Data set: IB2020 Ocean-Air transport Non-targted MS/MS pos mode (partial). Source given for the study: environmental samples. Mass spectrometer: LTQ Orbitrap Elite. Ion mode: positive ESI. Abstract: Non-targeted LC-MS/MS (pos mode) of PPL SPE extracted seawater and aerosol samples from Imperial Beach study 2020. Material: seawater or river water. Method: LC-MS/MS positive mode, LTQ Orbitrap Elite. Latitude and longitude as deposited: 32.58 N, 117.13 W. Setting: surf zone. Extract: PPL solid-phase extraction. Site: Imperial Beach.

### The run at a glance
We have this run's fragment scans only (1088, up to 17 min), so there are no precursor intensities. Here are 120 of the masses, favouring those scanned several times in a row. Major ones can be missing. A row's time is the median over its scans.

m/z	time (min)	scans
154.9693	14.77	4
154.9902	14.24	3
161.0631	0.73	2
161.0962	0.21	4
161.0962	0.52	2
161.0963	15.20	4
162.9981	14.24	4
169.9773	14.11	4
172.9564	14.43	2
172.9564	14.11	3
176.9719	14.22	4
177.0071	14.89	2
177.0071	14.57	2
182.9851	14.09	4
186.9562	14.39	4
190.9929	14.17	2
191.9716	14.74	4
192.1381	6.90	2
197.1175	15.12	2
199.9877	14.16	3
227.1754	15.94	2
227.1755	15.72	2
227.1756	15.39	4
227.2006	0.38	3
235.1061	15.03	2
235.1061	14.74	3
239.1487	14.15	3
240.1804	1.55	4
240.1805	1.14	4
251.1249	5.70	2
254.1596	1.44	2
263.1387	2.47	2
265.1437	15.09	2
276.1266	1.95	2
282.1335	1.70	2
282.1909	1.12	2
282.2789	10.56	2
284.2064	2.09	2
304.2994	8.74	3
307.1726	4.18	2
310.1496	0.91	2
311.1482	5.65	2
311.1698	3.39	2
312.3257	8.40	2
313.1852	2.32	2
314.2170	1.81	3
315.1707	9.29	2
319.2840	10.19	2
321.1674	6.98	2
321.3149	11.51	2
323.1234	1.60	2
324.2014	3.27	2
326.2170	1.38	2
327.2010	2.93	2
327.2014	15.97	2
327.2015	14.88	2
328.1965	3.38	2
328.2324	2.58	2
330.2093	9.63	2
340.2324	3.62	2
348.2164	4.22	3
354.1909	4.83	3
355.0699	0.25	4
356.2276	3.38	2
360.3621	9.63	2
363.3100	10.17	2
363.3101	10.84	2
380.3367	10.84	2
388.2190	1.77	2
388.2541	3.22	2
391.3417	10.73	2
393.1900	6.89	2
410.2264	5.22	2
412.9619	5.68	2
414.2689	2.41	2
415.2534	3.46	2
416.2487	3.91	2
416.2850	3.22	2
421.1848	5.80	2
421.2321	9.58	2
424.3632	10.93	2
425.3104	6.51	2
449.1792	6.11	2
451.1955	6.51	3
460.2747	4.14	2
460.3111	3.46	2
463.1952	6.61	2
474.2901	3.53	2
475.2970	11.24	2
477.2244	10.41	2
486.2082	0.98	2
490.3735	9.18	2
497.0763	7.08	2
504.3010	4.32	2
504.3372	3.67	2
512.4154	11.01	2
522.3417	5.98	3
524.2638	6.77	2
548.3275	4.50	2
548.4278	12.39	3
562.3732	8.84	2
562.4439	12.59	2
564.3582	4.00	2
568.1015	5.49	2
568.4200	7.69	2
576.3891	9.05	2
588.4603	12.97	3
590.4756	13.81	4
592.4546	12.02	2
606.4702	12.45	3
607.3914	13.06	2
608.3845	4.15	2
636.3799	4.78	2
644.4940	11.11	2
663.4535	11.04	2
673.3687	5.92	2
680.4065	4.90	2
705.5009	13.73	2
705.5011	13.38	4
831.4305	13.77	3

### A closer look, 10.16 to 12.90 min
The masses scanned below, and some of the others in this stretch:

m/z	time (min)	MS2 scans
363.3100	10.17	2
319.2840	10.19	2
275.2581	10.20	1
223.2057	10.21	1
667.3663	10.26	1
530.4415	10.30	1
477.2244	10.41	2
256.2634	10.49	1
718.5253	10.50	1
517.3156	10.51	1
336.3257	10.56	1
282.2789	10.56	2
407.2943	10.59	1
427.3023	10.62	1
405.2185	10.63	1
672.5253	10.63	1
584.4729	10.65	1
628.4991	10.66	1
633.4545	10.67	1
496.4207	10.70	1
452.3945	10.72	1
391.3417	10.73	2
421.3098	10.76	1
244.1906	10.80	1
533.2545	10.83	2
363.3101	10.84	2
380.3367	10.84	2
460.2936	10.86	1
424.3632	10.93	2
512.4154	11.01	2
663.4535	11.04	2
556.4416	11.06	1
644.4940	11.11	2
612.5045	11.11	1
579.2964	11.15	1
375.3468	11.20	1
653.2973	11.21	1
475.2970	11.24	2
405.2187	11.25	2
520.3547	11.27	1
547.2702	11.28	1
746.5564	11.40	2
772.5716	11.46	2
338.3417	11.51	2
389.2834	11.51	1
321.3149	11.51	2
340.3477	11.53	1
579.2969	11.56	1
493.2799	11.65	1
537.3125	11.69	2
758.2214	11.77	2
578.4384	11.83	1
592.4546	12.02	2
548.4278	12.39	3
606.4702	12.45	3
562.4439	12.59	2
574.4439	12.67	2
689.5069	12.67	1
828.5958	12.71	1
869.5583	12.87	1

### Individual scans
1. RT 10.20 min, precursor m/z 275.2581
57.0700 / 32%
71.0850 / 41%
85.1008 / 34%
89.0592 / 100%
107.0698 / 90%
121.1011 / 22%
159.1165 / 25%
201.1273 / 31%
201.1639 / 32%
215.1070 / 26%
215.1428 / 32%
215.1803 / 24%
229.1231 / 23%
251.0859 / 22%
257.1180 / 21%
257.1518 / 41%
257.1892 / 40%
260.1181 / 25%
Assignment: Likely formula C16H34O3 ([M+H]+, ion C16H35O3+).

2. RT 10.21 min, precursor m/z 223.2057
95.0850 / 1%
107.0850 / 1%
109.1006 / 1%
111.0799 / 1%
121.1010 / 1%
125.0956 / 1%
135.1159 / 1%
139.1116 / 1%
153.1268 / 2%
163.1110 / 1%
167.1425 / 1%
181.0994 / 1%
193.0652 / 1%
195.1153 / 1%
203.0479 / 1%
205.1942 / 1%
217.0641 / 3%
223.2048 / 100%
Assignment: Likely formula C15H26O ([M+H]+, ion C15H27O+). Confidence 0.98.
Fragment ions: 223.2048: C15H27O+ (precursor) | 205.1942: C15H25+ (H2O lost) | 167.1425: C11H19O+ (C4H8 lost) | 153.1268: C10H17O+ (C5H10 lost) | 139.1116: C9H15O+ (C6H12 lost) | 135.1159: C10H15+ (C5H12O lost) | 125.0956: C8H13O+ (C7H14 lost) | 121.1010: C9H13+ | 111.0799: C7H11O+ | 109.1006: C8H13+ | 107.0850: C8H11+ | 95.0850: C7H11+

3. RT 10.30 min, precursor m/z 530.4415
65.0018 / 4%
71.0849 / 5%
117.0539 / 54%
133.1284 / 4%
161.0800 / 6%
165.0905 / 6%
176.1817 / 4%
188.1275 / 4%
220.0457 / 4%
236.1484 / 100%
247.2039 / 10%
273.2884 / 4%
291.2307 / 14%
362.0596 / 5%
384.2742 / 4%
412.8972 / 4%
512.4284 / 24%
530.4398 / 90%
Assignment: Ion formula probably C30H60NO6+. Confidence 0.79.
Fragment ions: 530.4398: C30H60NO6+ (precursor) | 512.4284: C30H58NO5+ (H2O lost) | 291.2307: C19H31O2+ | 247.2039: C17H27O+ | 236.1484: C10H22NO5+ | 188.1275: C9H18NO3+ | 165.0905: C10H13O2+ | 161.0800: C7H13O4+ | 117.0539: C5H9O3+ | 71.0849: C5H11+ | 65.0018: C4HO+

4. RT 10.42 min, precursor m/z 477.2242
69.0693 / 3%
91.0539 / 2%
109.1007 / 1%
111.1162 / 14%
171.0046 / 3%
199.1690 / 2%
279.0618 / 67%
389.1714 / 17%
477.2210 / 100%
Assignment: Tentatively CC(C)C(=O)OCC(C)(C)C(OC(=O)c1ccccc1C(=O)OCc1ccccc1)C(C)C or a related isomer (C27H34O6, [M+Na]+). Confidence 0.54. Likely class: Benzene and substituted derivatives.
Fragment ions: 477.2210: C27H34NaO6+ (precursor) | 389.1714: C23H26NaO4+ (C4H8O2 lost) | 279.0618: C15H12NaO4+ | 111.1162: C8H15+

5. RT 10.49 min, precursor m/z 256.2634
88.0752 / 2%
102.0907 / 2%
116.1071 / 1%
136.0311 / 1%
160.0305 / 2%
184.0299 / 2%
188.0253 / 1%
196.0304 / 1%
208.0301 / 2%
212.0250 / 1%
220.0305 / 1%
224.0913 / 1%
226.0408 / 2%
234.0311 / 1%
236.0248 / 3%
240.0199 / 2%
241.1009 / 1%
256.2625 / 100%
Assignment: Ion formula C16H34NO+; adduct and structure open. This scan alone may not settle the call.

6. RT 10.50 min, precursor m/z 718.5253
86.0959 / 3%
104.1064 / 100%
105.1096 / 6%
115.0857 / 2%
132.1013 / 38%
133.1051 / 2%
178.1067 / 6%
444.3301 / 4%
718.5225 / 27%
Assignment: Ion formula probably C42H72NO8+.
Fragment ions: 718.5225: C42H72NO8+ (precursor) | 178.1067: C7H16NO4+ | 132.1013: C6H14NO2+ | 104.1064: C5H14NO+

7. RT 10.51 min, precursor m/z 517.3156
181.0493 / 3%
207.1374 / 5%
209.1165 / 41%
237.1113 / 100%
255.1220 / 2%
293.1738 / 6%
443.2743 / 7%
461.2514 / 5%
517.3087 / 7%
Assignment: Likely formula C30H44O7 ([M+H]+, ion C30H45O7+). Confidence 0.72.
Fragment ions: 517.3087: C30H45O7+ (precursor) | 461.2514: C26H37O7+ (C4H8 lost) | 293.1738: C17H25O4+ | 237.1113: C13H17O4+ | 209.1165: C12H17O3+ | 207.1374: C13H19O2+

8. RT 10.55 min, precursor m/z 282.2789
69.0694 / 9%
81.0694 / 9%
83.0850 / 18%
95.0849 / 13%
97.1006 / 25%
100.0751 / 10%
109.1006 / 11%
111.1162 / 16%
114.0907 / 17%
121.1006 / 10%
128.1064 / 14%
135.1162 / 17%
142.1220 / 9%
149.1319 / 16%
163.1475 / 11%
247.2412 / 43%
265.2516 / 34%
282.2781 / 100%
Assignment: Tentatively the lipid FA 18:1 amide (C18H35NO, [M+H]+). Confidence 0.54.
Fragment ions: 282.2781: C18H36NO+ (precursor) | 265.2516: C18H33O+ (NH3 lost) | 247.2412: C18H31+ (H2O + NH3 lost) | 149.1319: C11H17+ | 142.1220: C8H16NO+ | 135.1162: C10H15+ | 128.1064: C7H14NO+ | 121.1006: C9H13+ | 114.0907: C6H12NO+ | 111.1162: C8H15+ | 109.1006: C8H13+ | 100.0751: C5H10NO+ | 97.1006: C7H13+ | 95.0849: C7H11+ | 83.0850: C6H11+ | 81.0694: C6H9+ | 69.0694: C5H9+

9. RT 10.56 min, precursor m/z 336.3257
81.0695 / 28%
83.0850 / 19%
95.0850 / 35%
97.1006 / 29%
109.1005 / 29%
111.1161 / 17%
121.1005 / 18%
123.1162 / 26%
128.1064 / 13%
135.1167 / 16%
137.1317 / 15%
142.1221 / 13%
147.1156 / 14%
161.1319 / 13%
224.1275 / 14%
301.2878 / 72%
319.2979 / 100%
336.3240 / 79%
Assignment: Tentatively the lipid FA 22:2 amide (C22H41NO, [M+H]+). Confidence 0.61.
Fragment ions: 336.3240: C22H42NO+ (precursor) | 319.2979: C22H39O+ (NH3 lost) | 301.2878: C22H37+ (H2O + NH3 lost) | 161.1319: C12H17+ | 147.1156: C11H15+ | 142.1221: C8H16NO+ | 137.1317: C10H17+ | 135.1167: C10H15+ | 128.1064: C7H14NO+ | 123.1162: C9H15+ | 121.1005: C9H13+ | 111.1161: C8H15+ | 109.1005: C8H13+ | 97.1006: C7H13+ | 95.0850: C7H11+ | 83.0850: C6H11+ | 81.0695: C6H9+

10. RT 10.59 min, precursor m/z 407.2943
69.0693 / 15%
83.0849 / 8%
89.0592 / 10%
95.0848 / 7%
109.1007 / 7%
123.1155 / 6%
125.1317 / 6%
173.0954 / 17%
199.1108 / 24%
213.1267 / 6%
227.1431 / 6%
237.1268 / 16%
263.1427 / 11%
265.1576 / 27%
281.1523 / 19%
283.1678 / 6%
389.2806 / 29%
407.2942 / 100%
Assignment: Ion formula C28H39O2+; adduct and structure open. Confidence 0.97.
Fragment ions: 407.2942: C28H39O2+ (precursor) | 283.1678: C19H23O2+ | 281.1523: C19H21O2+ | 265.1576: C19H21O+ | 263.1427: C19H19O+ | 237.1268: C17H17O+ | 213.1267: C15H17O+ | 199.1108: C14H15O+ | 173.0954: C12H13O+ | 125.1317: C9H17+ | 123.1155: C9H15+ | 109.1007: C8H13+ | 95.0848: C7H11+ | 83.0849: C6H11+ | 69.0693: C5H9+

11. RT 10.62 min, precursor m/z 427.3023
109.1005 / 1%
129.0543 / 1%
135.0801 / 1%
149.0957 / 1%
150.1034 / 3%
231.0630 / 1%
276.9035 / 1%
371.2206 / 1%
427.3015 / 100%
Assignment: Tentatively methyl 2-[2-[2-(2-tridecoxyethoxy)ethoxy]ethoxy]acetate, CCCCCCCCCCCCCOCCOCCOCCOCC(=O)OC or a related isomer (C22H44O6, [M+Na]+). Another ion of the same compound would help confirm this. Confidence 0.51.
Fragment ions: 427.3015: C22H44NaO6+ (precursor) | 150.1034: C10H14O+• | 149.0957: C10H13O+ | 135.0801: C9H11O+ | 129.0543: C6H9O3+ | 109.1005: C8H13+

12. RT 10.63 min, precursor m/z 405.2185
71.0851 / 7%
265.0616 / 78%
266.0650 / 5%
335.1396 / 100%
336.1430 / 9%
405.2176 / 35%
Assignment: Likely formula C23H33O4P ([M+H]+, ion C23H34O4P+). Confidence 0.87. Likely class: Organic phosphoric acids and derivatives.
Ranked candidates for C23H33O4P [M+H]+: CCC(C)(C)c1ccc(OP(=O)(OC)Oc2ccc(C(C)(C)CC)cc2)cc1 (in silico), p=17% | other, p=83%
Fragment ions: 405.2176: C23H34O4P+ (precursor) | 335.1396: C18H24O4P+ (C5H10 lost) | 265.0616: C13H14O4P+ | 71.0851: C5H11+

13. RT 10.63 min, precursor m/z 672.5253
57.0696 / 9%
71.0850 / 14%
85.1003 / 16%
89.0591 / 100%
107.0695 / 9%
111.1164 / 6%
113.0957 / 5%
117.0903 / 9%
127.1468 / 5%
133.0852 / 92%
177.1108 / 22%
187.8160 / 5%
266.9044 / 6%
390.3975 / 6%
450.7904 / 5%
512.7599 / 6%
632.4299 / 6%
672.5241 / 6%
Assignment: Tentatively CCCCCCCCCCCCCCOCCOCCOCCOCCOCCOCCOCCOCCOCCOCCO or a related isomer (C34H70O11, [M+NH4]+). Confidence 0.51. Likely class: Organooxygen compounds.
Ranked candidates for C34H70O11 [M+NH4]+: CCCCCCCCCCCCCCOCCOCCOCCOCCOCCOCCOCCOCCOCCOCCO, p=38% | CCCCCCCCOCCOCCOCCOCCOCCOCCOCCOCCOCCOCCOCCCCCC, p=11% | CCCCCCCOCCOCCOCCOCCOCCOCCOCCOCCOCCOCCOCCCCCCC, p=3% | other, p=48%
Fragment ions: 672.5241: C34H74NO11+ (precursor) | 177.1108: C8H17O4+ | 133.0852: C6H13O3+ | 127.1468: C9H19+ | 117.0903: C6H13O2+ | 113.0957: C7H13O+ | 111.1164: C8H15+ | 107.0695: C4H11O3+ | 89.0591: C4H9O2+ | 85.1003: C6H13+ | 71.0850: C5H11+ | 57.0696: C4H9+

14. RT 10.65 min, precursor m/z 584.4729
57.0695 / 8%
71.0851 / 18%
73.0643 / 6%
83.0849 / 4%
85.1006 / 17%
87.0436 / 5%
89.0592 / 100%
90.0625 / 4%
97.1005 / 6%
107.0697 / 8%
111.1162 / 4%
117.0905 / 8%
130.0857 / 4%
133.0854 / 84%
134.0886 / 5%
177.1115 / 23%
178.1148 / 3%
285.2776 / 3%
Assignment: Tentatively CCCCCCCCCCCCCCOCCOCCOCCOCCOCCOCCOCCOCCO or a related isomer (C30H62O9, [M+NH4]+). Confidence 0.53. Likely class: Organooxygen compounds.
Ranked candidates for C30H62O9 [M+NH4]+: CCCCCCCCCCCCCCOCCOCCOCCOCCOCCOCCOCCOCCO, p=43% | other, p=57%
Fragment ions: 177.1115: C8H17O4+ | 133.0854: C6H13O3+ | 117.0905: C6H13O2+ | 107.0697: C4H11O3+ | 97.1005: C7H13+ | 89.0592: C4H9O2+ | 87.0436: C4H7O2+ | 85.1006: C6H13+ | 73.0643: C4H9O+ | 71.0851: C5H11+ | 57.0695: C4H9+

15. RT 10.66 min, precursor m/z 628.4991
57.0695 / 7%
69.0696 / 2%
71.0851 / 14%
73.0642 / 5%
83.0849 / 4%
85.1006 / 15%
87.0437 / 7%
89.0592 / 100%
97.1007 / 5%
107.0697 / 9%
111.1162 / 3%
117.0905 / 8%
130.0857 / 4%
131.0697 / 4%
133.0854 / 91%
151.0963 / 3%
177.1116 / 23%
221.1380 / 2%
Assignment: Likely formula C32H66O10 ([M+NH4]+, ion C32H70NO10+). Confidence 0.97. Likely class: Organooxygen compounds.
Fragment ions: 177.1116: C8H17O4+ | 133.0854: C6H13O3+ | 131.0697: C6H11O3+ | 117.0905: C6H13O2+ | 107.0697: C4H11O3+ | 97.1007: C7H13+ | 89.0592: C4H9O2+ | 87.0437: C4H7O2+ | 85.1006: C6H13+ | 73.0642: C4H9O+ | 71.0851: C5H11+ | 57.0695: C4H9+

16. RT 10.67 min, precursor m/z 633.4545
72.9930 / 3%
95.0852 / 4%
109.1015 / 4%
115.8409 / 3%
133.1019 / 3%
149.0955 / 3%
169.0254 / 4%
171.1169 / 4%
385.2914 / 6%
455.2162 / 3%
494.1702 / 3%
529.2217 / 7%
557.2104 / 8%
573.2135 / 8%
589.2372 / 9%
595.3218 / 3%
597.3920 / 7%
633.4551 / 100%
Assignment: Elutes with scan 15, and together they fit one molecule, C32H66O10, as [M+NH4]+ there and [M+Na]+ here. That would make the ion C32H66NaO10+.

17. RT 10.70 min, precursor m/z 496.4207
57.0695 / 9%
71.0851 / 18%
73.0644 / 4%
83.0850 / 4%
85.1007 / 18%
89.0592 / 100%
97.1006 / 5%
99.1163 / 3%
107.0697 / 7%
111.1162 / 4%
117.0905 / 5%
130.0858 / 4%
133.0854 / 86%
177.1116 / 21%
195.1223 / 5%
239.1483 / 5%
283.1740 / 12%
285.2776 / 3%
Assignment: Tentatively 3,6,9,12,15,18-Hexaoxadotriacontan-1-ol, CCCCCCCCCCCCCCOCCOCCOCCOCCOCCOCCO or a related isomer (C26H54O7, [M+NH4]+). Confidence 0.52. Likely class: Organooxygen compounds.
Ranked candidates for C26H54O7 [M+NH4]+: 3,6,9,12,15,18-Hexaoxadotriacontan-1-ol, CCCCCCCCCCCCCCOCCOCCOCCOCCOCCOCCO, p=35% | other, p=65%
Fragment ions: 283.1740: C12H27O7+ | 239.1483: C10H23O6+ | 195.1223: C8H19O5+ | 117.0905: C6H13O2+ | 107.0697: C4H11O3+ | 97.1006: C7H13+ | 85.1007: C6H13+ | 73.0644: C4H9O+ | 71.0851: C5H11+ | 57.0695: C4H9+

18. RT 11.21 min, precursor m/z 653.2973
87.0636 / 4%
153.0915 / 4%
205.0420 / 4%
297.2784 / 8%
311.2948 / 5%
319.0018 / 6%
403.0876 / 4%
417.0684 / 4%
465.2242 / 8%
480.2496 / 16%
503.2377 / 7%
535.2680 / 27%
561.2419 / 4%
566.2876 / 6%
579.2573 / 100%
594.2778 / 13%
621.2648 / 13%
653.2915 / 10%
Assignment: Likely formula C37H40N4O7 ([M+H]+, ion C37H41N4O7+). Confidence 0.92. Likely class: Tetrapyrroles and derivatives.
Ranked candidates for C37H40N4O7 [M+H]+: C=Cc1c(C)c2cc3nc(c4c5nc(cc6[nH]c(cc1[nH]2)c(C)c6CC)C(C)=C5C(=O)OC4(OC)C(=O)OC)C(CCC(=O)OC)C3C, p=30% | C=Cc1c2[nH]c(c1C)C=C1N=C(C(=C(O)C(=O)OC)C3=NC(=CC4=NC(=C2)C(C)=C4CC)C(C)=C3C(=O)OC)C(CCC(=O)OC)C1C, p=24% | CCC1=C(C=O)c2cc3[nH]c(cc4nc(c5c6[nH]c(cc1n2)c(C)c6C(=O)C5(OC)C(=O)OC)C(CCC(=O)OC)C4C)c(C)c3CC (in silico), p=3% | other, p=43%
Fragment ions: 653.2915: C37H41N4O7+ (precursor) | 579.2573: C34H35N4O5+ (C3H6O2 lost) | 566.2876: C36H40NO5+ (CHN3O2 lost) | 465.2242: C28H33O6+

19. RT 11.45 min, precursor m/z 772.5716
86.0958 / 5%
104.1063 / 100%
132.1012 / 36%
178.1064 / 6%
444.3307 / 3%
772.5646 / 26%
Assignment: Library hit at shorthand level: DGCC 36:6 | C46H77NO8 | [M+H]+. Sum composition; the individual chains are not resolved.
Fragment ions: 772.5646: C46H78NO8+ (precursor) | 178.1064: C7H16NO4+ | 132.1012: C6H14NO2+ | 104.1063: C5H14NO+

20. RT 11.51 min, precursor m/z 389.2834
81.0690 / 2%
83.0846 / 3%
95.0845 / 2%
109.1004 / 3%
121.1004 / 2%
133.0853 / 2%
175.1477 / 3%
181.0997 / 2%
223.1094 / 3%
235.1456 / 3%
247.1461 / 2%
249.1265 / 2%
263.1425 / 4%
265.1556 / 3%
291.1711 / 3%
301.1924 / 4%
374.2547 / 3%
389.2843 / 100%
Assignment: Ion formula probably C28H37O+. This scan alone may not settle the call.

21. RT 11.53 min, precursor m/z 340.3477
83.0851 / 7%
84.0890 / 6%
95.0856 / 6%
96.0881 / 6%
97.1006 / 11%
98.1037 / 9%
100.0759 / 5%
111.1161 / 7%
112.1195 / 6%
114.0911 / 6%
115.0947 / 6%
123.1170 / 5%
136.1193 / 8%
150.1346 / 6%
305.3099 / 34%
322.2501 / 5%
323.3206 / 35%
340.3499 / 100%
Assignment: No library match. Formula: undetermined. Mass differences fit NH3 to 323.3206, H2O + NH3 to 305.3099. Small ions: 114.0911 C6H12NO+, 111.1161 C8H15+, 97.1006 C7H13+, 95.0856 C7H11+, 83.0851 C6H11+.

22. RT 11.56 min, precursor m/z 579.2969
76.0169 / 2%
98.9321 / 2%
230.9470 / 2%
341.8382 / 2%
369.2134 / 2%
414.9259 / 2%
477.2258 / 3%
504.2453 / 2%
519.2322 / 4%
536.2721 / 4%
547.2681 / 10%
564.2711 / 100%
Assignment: Ion formula probably C35H39N4O4+. This scan alone may not settle the call. Confidence 0.72.
Ranked candidates for C35H38N4O4 [M+H]+: CCC1=C(C)C2=NC1=CC1=C(C)C3=C(O)CC(=C4NC(=C(C)C5=NC(=C2)C(C(C)=O)=C5C)C(C)C4CCC(=O)OC)C3=N1, p=9% | CCC(O)=C1C2=NC(=C1C)C=C1NC(=C3CC(=O)C4=C(C)C(=CC5=NC(=C2)C(C)=C5CC)N=C34)C(CCC(=O)OC)C1C, p=6% | other, p=85%
Fragment ions: 564.2711: C34H36N4O4+• | 547.2681: C34H35N4O3+ (CH4O lost)

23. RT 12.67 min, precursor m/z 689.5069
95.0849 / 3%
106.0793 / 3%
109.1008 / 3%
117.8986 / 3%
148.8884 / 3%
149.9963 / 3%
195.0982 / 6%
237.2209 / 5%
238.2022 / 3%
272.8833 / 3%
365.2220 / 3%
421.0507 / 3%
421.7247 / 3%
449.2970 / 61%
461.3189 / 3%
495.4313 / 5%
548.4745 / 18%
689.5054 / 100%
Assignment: Likely formula C38H70N2O7 ([M+Na]+, ion C38H70N2NaO7+). This scan alone may not settle the call. Confidence 0.90.
Fragment ions: 689.5054: C38H70N2NaO7+ (precursor) | 449.2970: C23H42N2NaO5+ | 237.2209: C16H29O+ | 195.0982: C9H16NaO3+ | 109.1008: C8H13+ | 95.0849: C7H11+

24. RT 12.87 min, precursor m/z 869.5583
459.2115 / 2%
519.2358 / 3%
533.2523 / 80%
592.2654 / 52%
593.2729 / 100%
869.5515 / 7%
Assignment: Ion formula probably C55H73N4O5+. Confidence 0.51.
Ranked candidates for C55H72N4O5 [M+H]+: C=Cc1c(C)c2cc3nc(c4c5[nH]c(cc6nc(cc1[nH]2)C(C)=C6CC)c(C)c5C(=O)C4C(=O)OC)C(CCC(=O)OCC=C(C)CCC=C(C)CCCC(C)CCCC(C)C)C3C (in silico), p=13% | other, p=87%
Fragment ions: 869.5515: C55H73N4O5+ (precursor) | 593.2729: C35H37N4O5+ | 592.2654: C35H36N4O5+• | 533.2523: C33H33N4O3+

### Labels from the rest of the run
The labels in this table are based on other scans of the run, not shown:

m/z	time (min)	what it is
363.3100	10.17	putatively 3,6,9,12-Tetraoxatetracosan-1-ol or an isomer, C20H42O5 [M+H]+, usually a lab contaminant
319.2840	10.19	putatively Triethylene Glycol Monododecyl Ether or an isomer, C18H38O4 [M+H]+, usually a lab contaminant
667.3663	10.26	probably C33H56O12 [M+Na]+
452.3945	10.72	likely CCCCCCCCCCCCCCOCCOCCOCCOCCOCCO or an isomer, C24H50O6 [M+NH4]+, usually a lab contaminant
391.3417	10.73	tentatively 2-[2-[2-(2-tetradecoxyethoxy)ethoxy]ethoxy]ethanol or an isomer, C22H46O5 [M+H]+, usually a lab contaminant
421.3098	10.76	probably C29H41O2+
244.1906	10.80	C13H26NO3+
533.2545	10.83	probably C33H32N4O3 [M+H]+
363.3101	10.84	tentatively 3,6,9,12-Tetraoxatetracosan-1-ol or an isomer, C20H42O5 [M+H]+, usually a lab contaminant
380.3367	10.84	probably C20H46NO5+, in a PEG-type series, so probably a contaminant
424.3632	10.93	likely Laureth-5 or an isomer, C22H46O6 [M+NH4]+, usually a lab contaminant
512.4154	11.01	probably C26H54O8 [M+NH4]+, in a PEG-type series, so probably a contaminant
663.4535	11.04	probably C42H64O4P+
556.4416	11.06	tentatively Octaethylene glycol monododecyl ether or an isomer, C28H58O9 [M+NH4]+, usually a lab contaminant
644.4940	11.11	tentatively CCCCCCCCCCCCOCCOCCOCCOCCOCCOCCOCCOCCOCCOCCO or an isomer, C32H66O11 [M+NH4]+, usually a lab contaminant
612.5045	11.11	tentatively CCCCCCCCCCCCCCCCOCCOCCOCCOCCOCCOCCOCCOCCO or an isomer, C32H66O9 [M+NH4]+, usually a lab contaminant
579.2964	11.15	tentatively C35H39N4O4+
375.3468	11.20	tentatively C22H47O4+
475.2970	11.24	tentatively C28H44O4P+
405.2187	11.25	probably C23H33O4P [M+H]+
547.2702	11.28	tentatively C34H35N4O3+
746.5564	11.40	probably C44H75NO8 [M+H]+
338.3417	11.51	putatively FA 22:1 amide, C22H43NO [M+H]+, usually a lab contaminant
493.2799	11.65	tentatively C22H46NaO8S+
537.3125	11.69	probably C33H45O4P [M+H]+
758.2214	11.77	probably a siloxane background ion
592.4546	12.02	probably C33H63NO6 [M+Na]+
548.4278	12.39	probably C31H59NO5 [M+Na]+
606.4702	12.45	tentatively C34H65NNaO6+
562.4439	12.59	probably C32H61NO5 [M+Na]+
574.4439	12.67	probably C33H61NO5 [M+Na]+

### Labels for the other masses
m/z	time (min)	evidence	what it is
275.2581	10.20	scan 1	probably C16H34O3 [M+H]+
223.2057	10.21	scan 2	probably C15H26O [M+H]+
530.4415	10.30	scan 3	tentatively C30H60NO6+
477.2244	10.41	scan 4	tentatively CC(C)C(=O)OCC(C)(C)C(OC(=O)c1ccccc1C(=O)OCc1ccccc1)C(C)C or an isomer, C27H34O6 [M+Na]+, usually a lab contaminant
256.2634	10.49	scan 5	probably C16H34NO+
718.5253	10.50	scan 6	tentatively C42H72NO8+
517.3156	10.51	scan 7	probably C30H44O7 [M+H]+
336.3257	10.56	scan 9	tentatively FA 22:2 amide, C22H41NO [M+H]+, usually a lab contaminant
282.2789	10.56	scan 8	tentatively FA 18:1 amide, C18H35NO [M+H]+, usually a lab contaminant
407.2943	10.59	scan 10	C28H39O2+
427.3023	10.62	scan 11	tentatively methyl 2-[2-[2-(2-tridecoxyethoxy)ethoxy]ethoxy]acetate or an isomer, C22H44O6 [M+Na]+, usually a lab contaminant
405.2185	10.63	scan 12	probably C23H33O4P [M+H]+
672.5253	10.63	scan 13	tentatively CCCCCCCCCCCCCCOCCOCCOCCOCCOCCOCCOCCOCCOCCOCCO or an isomer, C34H70O11 [M+NH4]+, usually a lab contaminant
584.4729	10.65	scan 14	tentatively CCCCCCCCCCCCCCOCCOCCOCCOCCOCCOCCOCCOCCO or an isomer, C30H62O9 [M+NH4]+, usually a lab contaminant
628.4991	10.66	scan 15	probably C32H66O10 [M+NH4]+
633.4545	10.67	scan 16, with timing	probably [M+Na]+ of the molecule that gives 628.4991 (C32H66O10)
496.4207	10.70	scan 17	tentatively 3,6,9,12,15,18-Hexaoxadotriacontan-1-ol or an isomer, C26H54O7 [M+NH4]+, usually a lab contaminant
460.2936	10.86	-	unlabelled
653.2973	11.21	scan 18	probably C37H40N4O7 [M+H]+
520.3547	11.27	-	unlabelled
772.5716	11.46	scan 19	putatively DGCC 36:6, C46H77NO8 [M+H]+
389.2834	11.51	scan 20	tentatively C28H37O+
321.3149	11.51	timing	probably [M+H-NH3]+ of the molecule that gives 338.3417 (putatively FA 22:1 amide), usually a lab contaminant
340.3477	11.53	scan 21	unlabelled
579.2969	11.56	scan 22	tentatively C35H39N4O4+
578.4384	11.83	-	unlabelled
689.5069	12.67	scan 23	probably C38H70N2O7 [M+Na]+
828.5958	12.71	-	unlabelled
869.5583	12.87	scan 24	tentatively C55H73N4O5+

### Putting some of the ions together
- At 10.66 min, 2 masses probably come from one molecule, C32H66O10: 628.4991 [M+NH4]+ and 633.4545 [M+Na]+.
- At 11.51 min, 2 masses probably come from one molecule, putatively FA 22:1 amide (C22H43NO), usually a lab contaminant: 338.3417 [M+H]+ and 321.3149 [M+H-NH3]+.